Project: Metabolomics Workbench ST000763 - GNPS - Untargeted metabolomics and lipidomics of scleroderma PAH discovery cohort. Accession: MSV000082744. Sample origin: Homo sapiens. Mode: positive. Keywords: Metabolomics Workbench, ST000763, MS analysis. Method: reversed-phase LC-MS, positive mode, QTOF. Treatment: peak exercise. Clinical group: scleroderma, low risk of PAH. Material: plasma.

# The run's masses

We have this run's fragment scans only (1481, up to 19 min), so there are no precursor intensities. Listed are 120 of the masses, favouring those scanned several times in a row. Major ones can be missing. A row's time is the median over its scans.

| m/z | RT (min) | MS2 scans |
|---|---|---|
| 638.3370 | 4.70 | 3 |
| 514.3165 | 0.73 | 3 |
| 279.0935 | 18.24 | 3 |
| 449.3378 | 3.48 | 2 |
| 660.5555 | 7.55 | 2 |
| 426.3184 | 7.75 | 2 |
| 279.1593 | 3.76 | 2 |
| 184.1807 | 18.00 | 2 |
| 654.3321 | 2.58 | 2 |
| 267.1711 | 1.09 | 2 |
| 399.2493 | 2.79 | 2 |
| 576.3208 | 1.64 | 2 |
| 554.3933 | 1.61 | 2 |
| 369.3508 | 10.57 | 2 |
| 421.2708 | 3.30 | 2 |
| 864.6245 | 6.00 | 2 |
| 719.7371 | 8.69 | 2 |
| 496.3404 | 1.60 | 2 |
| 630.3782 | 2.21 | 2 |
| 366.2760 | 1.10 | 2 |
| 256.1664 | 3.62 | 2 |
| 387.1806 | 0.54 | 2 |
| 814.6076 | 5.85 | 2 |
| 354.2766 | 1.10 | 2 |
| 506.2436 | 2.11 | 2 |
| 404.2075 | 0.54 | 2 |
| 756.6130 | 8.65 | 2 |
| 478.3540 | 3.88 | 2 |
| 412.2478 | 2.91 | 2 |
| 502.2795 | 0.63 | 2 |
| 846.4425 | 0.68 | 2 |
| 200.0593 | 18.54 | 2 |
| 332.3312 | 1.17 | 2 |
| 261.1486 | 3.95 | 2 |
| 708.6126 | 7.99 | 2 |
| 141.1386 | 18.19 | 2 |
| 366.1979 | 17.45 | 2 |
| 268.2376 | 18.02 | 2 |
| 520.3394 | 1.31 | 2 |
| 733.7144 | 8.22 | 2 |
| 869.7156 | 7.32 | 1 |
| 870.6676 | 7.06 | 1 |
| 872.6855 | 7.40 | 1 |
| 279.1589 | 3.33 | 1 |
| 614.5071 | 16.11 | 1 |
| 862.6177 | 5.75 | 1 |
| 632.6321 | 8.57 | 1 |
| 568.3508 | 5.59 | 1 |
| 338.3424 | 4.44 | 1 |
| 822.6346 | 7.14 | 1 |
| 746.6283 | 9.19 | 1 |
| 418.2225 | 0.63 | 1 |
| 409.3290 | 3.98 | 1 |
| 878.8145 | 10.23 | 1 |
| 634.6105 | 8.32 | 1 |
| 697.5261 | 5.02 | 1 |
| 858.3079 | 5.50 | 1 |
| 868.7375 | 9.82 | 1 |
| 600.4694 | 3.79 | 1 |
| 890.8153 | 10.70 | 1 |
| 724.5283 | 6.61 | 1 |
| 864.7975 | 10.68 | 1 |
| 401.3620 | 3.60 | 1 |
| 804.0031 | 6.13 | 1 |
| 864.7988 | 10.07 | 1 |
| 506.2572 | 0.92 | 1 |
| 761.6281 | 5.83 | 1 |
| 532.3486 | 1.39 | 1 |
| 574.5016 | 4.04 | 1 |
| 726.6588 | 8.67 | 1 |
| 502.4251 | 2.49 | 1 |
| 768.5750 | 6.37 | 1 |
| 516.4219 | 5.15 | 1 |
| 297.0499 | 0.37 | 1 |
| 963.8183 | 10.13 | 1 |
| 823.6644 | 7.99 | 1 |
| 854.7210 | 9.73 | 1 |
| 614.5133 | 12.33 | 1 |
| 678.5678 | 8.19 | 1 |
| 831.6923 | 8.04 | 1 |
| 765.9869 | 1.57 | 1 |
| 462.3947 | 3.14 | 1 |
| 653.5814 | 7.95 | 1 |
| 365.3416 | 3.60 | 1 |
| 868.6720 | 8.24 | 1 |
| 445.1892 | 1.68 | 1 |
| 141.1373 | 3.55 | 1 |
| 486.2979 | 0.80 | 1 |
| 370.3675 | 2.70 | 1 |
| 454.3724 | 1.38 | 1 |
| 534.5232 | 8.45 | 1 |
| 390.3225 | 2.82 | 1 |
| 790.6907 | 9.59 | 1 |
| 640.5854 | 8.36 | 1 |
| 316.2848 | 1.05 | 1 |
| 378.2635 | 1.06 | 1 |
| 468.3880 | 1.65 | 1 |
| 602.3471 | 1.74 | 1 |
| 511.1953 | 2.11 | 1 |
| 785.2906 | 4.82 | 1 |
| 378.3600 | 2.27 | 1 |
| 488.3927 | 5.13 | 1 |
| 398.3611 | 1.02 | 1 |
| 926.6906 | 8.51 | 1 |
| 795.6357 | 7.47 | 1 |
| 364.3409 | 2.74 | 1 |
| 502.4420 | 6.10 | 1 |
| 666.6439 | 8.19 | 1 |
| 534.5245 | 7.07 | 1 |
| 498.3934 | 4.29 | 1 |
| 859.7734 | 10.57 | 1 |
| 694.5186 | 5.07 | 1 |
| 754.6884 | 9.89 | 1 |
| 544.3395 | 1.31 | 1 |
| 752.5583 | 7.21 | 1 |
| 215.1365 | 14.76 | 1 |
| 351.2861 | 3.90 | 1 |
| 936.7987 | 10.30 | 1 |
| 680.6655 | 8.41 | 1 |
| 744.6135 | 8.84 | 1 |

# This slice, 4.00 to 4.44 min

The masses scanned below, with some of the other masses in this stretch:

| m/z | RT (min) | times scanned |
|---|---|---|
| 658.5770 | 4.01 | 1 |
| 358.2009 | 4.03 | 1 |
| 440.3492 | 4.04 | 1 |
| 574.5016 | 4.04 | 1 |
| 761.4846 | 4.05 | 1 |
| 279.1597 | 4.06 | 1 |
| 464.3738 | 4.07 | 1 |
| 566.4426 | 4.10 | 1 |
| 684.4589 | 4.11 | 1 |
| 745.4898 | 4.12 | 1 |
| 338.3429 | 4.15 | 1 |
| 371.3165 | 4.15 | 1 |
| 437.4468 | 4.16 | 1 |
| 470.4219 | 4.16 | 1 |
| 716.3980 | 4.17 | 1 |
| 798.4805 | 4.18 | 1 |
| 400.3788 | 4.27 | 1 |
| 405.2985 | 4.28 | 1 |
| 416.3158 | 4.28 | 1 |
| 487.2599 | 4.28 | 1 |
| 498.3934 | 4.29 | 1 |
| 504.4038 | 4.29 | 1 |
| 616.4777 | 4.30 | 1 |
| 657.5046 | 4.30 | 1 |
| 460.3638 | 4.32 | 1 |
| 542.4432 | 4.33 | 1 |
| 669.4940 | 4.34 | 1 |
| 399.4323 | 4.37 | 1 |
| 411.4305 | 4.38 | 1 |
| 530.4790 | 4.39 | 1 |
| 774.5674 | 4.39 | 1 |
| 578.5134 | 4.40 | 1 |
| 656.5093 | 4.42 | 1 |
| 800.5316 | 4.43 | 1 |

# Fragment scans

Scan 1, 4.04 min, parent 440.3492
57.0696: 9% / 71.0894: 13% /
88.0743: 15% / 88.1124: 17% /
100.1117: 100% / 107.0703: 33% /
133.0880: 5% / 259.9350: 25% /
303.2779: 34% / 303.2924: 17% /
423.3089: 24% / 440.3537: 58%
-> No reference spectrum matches. No formula scored well. Small ions: 107.0703 C4H11O3+, 100.1117 C6H14N+, 88.1124 C5H14N+, 57.0696 C4H9+.

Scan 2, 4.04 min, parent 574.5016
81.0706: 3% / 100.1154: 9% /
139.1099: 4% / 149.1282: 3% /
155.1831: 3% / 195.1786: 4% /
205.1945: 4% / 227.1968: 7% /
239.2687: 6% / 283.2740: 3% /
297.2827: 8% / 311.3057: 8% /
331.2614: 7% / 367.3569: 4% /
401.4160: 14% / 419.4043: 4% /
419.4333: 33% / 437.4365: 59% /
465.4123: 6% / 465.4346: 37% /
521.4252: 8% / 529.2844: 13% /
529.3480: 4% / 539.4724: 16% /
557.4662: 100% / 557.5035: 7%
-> Tentative composition C33H68NO6+. This scan alone may not settle the call.

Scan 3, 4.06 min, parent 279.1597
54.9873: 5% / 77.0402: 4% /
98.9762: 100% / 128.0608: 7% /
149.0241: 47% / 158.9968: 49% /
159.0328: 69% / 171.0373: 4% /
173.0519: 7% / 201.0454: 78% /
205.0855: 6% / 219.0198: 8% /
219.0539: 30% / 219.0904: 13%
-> Likely calcium adduct ion: CaC10H27N2O4+.

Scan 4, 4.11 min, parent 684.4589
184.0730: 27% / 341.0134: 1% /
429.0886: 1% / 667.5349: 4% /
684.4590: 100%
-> Tentative composition C37H67NO8P+.
Peaks: 184.0730 = C5H15NO4P+ | 684.4590 = C37H67NO8P+ precursor

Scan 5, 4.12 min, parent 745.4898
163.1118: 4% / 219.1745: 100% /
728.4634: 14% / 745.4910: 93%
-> Tentatively CC(C)(C)c1cc(Cn2c(=O)n(Cc3cc(C(C)(C)C)c(O)c(C(C)(C)C)c3)c(=O)n(Cc3cc(C(C)(C)C)c(O)c(C(C)(C)C)c3)c2=O)ccc1O (C44H61N3O6, [M+NH4]+). Likely class: Benzene and substituted derivatives.
Peaks: 163.1118 = C11H15O+ | 219.1745 = C15H23O+ | 728.4634 = C44H62N3O6+ (NH3 lost) | 745.4910 = C44H65N4O6+ precursor
Ranked candidates for C44H61N3O6 [M+NH4]+: 67% CC(C)(C)c1cc(Cn2c(=O)n(Cc3cc(C(C)(C)C)c(O)c(C(C)(C)C)c3)c(=O)n(Cc3cc(C(C)(C)C)c(O)c(C(C)(C)C)c3)c2=O)ccc1O | 33% none of these

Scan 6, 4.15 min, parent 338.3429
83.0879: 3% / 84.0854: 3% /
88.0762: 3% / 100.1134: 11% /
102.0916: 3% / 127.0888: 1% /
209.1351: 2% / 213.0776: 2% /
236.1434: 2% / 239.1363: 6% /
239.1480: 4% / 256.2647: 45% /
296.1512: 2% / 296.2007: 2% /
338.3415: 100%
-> Tentative composition C22H44NO+. This scan alone may not settle the call.
Peaks: 88.0762 = C4H10NO+ | 102.0916 = C5H12NO+ | 256.2647 = C16H34NO+ (C6H10 lost) | 338.3415 = C22H44NO+ precursor

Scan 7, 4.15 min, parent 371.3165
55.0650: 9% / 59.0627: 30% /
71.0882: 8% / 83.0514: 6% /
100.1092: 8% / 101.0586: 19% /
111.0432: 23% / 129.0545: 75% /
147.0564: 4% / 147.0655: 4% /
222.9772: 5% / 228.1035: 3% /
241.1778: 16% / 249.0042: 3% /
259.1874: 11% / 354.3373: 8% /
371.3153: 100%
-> Ion formula C22H43O4+; adduct and structure open. This scan alone may not settle the call.

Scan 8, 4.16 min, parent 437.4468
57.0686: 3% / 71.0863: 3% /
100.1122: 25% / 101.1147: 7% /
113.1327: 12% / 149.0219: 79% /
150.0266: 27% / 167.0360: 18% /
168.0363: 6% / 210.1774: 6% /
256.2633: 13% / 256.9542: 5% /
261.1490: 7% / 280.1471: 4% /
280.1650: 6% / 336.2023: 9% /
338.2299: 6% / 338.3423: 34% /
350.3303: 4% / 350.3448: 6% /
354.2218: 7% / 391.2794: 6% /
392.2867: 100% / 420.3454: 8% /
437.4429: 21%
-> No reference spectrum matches. No formula scored well. Small ions: 113.1327 C8H17+, 100.1122 C6H14N+.

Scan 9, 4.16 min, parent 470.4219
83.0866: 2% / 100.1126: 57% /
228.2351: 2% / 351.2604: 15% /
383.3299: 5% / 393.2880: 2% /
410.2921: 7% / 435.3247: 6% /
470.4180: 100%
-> Ion formula C28H56NO4+; adduct and structure open. This scan alone may not settle the call.
Peaks: 83.0866 = C6H11+ | 100.1126 = C6H14N+ | 470.4180 = C28H56NO4+ precursor

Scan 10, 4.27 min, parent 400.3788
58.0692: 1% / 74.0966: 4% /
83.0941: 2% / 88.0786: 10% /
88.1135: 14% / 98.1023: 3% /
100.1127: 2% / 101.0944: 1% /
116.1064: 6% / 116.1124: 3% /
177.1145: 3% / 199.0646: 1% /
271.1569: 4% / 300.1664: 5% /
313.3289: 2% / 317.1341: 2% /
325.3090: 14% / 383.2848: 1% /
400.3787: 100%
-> Ion C24H50NO3+, likely [M+H]+ of C24H49NO3; structure open.

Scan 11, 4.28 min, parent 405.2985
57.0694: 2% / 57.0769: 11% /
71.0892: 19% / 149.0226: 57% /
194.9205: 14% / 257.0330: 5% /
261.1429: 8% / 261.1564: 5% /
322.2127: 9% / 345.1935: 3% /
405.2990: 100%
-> [M+H]+ of C25H40O4; a weak lead is 2-O-(6-methylheptyl) 1-O-nonyl benzene-1,2-dicarboxylate, CCCCCCCCCOC(=O)c1ccccc1C(=O)OCCCCCC(C)C or something close to it. Likely class: Benzene and substituted derivatives.
Peaks: 57.0694 = C4H9+ | 149.0226 = C8H5O3+ | 322.2127 = C19H30O4+• | 405.2990 = C25H41O4+ precursor

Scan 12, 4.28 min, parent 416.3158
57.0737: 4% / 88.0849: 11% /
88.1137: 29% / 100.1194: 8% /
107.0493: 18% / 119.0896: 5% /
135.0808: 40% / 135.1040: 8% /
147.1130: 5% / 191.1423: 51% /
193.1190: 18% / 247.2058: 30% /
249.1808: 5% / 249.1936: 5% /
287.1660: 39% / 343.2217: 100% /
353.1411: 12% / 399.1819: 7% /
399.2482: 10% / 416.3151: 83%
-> Ion formula C26H42NO3+; adduct and structure open. This scan alone may not settle the call.
Peaks: 107.0493 = C7H7O+ | 135.0808 = C9H11O+ | 191.1423 = C13H19O+ | 247.2058 = C17H27O+ (C9H15NO2 lost) | 287.1660 = C18H23O3+ (C8H19N lost) | 416.3151 = C26H42NO3+ precursor

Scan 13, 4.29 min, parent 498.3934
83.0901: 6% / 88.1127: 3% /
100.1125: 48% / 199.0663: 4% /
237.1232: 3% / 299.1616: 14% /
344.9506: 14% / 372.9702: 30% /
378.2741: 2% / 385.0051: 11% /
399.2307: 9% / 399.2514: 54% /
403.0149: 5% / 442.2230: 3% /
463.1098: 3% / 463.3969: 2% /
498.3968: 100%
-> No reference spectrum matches. No formula scored well. Small ions: 100.1125 C6H14N+, 88.1127 C5H14N+.

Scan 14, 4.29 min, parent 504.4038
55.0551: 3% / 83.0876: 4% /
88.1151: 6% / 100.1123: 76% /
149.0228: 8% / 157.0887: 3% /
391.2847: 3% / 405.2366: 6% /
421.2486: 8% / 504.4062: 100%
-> Tentative composition C31H54NO4+. This scan alone may not settle the call.
Peaks: 100.1123 = C6H14N+ | 149.0228 = C8H5O3+ | 391.2847 = C24H39O4+ (C7H15N lost) | 504.4062 = C31H54NO4+ precursor

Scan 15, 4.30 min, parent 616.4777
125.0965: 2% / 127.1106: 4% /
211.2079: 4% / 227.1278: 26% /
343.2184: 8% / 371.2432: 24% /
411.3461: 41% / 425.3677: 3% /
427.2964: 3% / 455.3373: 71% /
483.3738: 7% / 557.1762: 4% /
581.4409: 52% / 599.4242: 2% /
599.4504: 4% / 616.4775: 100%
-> Tentative composition C34H66NO8+.
Peaks: 227.1278 = C12H19O4+ | 371.2432 = C20H35O6+ | 411.3461 = C25H47O4+ | 455.3373 = C26H47O6+ (C8H19NO2 lost) | 581.4409 = C34H61O7+ (H2O + NH3 lost) | 599.4504 = C34H63O8+ (NH3 lost) | 616.4775 = C34H66NO8+ precursor

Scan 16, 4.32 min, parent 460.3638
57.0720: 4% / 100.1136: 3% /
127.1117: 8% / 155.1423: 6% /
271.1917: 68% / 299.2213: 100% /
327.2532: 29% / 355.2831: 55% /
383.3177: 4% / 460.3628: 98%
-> Ion C25H50NO6+, likely [M+NH4]+ of C25H46O6; structure open. Likely class: Glycerolipids.
Peaks: 127.1117 = C8H15O+ | 155.1423 = C10H19O+ | 271.1917 = C15H27O4+ (C10H23NO2 lost) | 299.2213 = C17H31O4+ (C8H19NO2 lost) | 327.2532 = C19H35O4+ (C6H15NO2 lost) | 355.2831 = C21H39O4+ (C4H11NO2 lost) | 460.3628 = C25H50NO6+ precursor

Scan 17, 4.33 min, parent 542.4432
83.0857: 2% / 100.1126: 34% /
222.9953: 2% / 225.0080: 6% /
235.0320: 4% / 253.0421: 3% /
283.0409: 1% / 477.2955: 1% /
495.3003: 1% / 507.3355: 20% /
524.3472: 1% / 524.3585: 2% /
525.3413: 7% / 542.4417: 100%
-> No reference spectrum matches. No formula scored well. Small ions: 100.1126 C6H14N+, 83.0857 C6H11+.

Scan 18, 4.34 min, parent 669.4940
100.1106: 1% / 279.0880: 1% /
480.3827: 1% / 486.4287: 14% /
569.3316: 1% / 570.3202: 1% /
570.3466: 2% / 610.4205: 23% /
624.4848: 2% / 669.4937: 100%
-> A weak lead: SM 30:1;O2, C35H71N2O6P, [M+Na]+.
Peaks: 610.4205 = C32H62NNaO6P+ (C3H9N lost) | 669.4937 = C35H71N2NaO6P+ precursor

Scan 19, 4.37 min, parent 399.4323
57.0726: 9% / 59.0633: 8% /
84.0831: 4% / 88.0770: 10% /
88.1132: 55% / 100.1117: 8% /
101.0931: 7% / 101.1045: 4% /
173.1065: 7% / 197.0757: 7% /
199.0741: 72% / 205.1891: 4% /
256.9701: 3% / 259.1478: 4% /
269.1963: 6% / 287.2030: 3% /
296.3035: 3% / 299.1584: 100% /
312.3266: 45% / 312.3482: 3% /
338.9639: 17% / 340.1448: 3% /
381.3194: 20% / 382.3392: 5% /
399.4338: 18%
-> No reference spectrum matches. No formula scored well. Small ions: 100.1117 C6H14N+, 88.1132 C5H14N+.

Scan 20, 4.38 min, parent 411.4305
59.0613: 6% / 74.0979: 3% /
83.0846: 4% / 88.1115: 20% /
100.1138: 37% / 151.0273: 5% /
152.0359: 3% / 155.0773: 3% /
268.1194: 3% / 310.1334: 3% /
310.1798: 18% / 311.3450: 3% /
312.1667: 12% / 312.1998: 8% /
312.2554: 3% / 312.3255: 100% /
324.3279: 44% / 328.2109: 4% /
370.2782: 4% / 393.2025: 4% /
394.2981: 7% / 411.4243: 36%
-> Tentative composition C26H55N2O+. This scan alone may not settle the call.
Peaks: 59.0613 = C2H7N2+ | 88.1115 = C5H14N+ | 312.3255 = C20H42NO+ (C6H13N lost) | 324.3279 = C21H42NO+ (C5H13N lost)
Ranked candidates for C26H55N2O [M]+: 7% dimethyl-[3-(octadecanoylamino)propyl]-propylazanium, CCCCCCCCCCCCCCCCCC(=O)NCCC[N+](C)(C)CCC | 6% diethyl-methyl-[3-(octadecanoylamino)propyl]azanium, CCCCCCCCCCCCCCCCCC(=O)NCCC[N+](C)(CC)CC | 87% none of these

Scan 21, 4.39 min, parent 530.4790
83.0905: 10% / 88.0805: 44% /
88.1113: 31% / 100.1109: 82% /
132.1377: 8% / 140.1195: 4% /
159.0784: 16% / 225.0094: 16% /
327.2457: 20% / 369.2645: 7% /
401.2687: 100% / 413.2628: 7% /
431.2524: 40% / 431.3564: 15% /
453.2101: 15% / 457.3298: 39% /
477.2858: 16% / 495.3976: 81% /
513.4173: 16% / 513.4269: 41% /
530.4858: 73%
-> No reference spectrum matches. No formula scored well. Small ions: 132.1377 C7H18NO+, 88.1113 C5H14N+.

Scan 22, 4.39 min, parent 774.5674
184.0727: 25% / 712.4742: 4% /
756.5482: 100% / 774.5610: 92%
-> Tentative composition C42H81NO9P+. This scan alone may not settle the call.

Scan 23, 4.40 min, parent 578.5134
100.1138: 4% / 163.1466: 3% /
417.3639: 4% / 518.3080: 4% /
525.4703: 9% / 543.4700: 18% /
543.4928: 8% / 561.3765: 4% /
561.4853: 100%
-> Ion C36H68NO4+, likely [M+NH4]+ of C36H64O4; structure open. Likely class: Fatty Acyls. This scan alone may not settle the call.
Peaks: 525.4703 = C36H61O2+ (2 H2O + NH3 lost) | 561.4853 = C36H65O4+ (NH3 lost)
Ranked candidates for C36H64O4 [M+NH4]+: 26% CCCCCCC1C=CC(CCCCCCCC(=O)O)C(C=CCCCCCCCC(=O)O)C1CCCCCC | 11% CCCCCC1C=CC(CCCCCCCCC(=O)O)C(CC=CCCCCCCCC(=O)O)C1CCCCC | 10% CCCCCC=CCC1C(CCCCCC)C=CC(CCCCCCCC(=O)O)C1CCCCCCCC(=O)O | 3% CCCCCCCCC1C=CC(CCCCCC(=O)O)C(CC=CCCCCC(=O)O)C1CCCCCCCC | 3% CCCCCC=CC1C(CCCCC)C=CC(CCCCCCCCC(=O)O)C1CCCCCCCCC(=O)O | 47% none of these

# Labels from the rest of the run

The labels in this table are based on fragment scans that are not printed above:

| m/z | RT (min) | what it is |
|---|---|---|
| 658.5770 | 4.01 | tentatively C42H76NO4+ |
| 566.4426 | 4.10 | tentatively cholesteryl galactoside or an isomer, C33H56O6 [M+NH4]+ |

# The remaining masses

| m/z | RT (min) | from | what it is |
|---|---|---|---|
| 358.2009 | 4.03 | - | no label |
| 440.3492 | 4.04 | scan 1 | no label |
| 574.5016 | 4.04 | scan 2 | tentatively C33H68NO6+ |
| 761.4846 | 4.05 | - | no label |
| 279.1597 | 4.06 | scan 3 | probably a calcium adduct ion |
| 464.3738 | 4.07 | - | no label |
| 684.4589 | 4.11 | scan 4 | tentatively C37H67NO8P+ |
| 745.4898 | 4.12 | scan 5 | tentatively CC(C)(C)c1cc(Cn2c(=O)n(Cc3cc(C(C)(C)C)c(O)c(C(C)(C)C)c3)c(=O)n(Cc3cc(C(C)(C)C)c(O)c(C(C)(C)C)c3)c2=O)ccc1O, C44H61N3O6 [M+NH4]+, usually a lab contaminant |
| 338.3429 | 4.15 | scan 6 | tentatively C22H44NO+ |
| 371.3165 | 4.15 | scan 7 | probably C22H43O4+ |
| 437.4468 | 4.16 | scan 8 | no label |
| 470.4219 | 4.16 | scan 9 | probably C28H56NO4+ |
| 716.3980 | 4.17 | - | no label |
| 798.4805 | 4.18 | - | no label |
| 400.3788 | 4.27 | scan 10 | probably C24H49NO3 [M+H]+ |
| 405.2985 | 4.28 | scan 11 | tentatively 2-O-(6-methylheptyl) 1-O-nonyl benzene-1,2-dicarboxylate or an isomer, C25H40O4 [M+H]+, usually a lab contaminant |
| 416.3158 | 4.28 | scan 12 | probably C26H42NO3+ |
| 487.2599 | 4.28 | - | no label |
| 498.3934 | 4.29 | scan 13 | no label |
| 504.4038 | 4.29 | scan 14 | tentatively C31H54NO4+ |
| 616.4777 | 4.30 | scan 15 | tentatively C34H66NO8+ |
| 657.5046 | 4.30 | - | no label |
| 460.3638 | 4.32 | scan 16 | probably C25H46O6 [M+NH4]+ |
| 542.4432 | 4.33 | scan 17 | no label |
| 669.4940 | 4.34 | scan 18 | tentatively SM 30:1;O2, C35H71N2O6P [M+Na]+ |
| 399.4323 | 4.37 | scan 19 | no label |
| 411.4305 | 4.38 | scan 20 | tentatively C26H55N2O+ |
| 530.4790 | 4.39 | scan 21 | no label |
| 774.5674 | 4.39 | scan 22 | tentatively C42H81NO9P+ |
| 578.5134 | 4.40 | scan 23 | probably C36H64O4 [M+NH4]+ |
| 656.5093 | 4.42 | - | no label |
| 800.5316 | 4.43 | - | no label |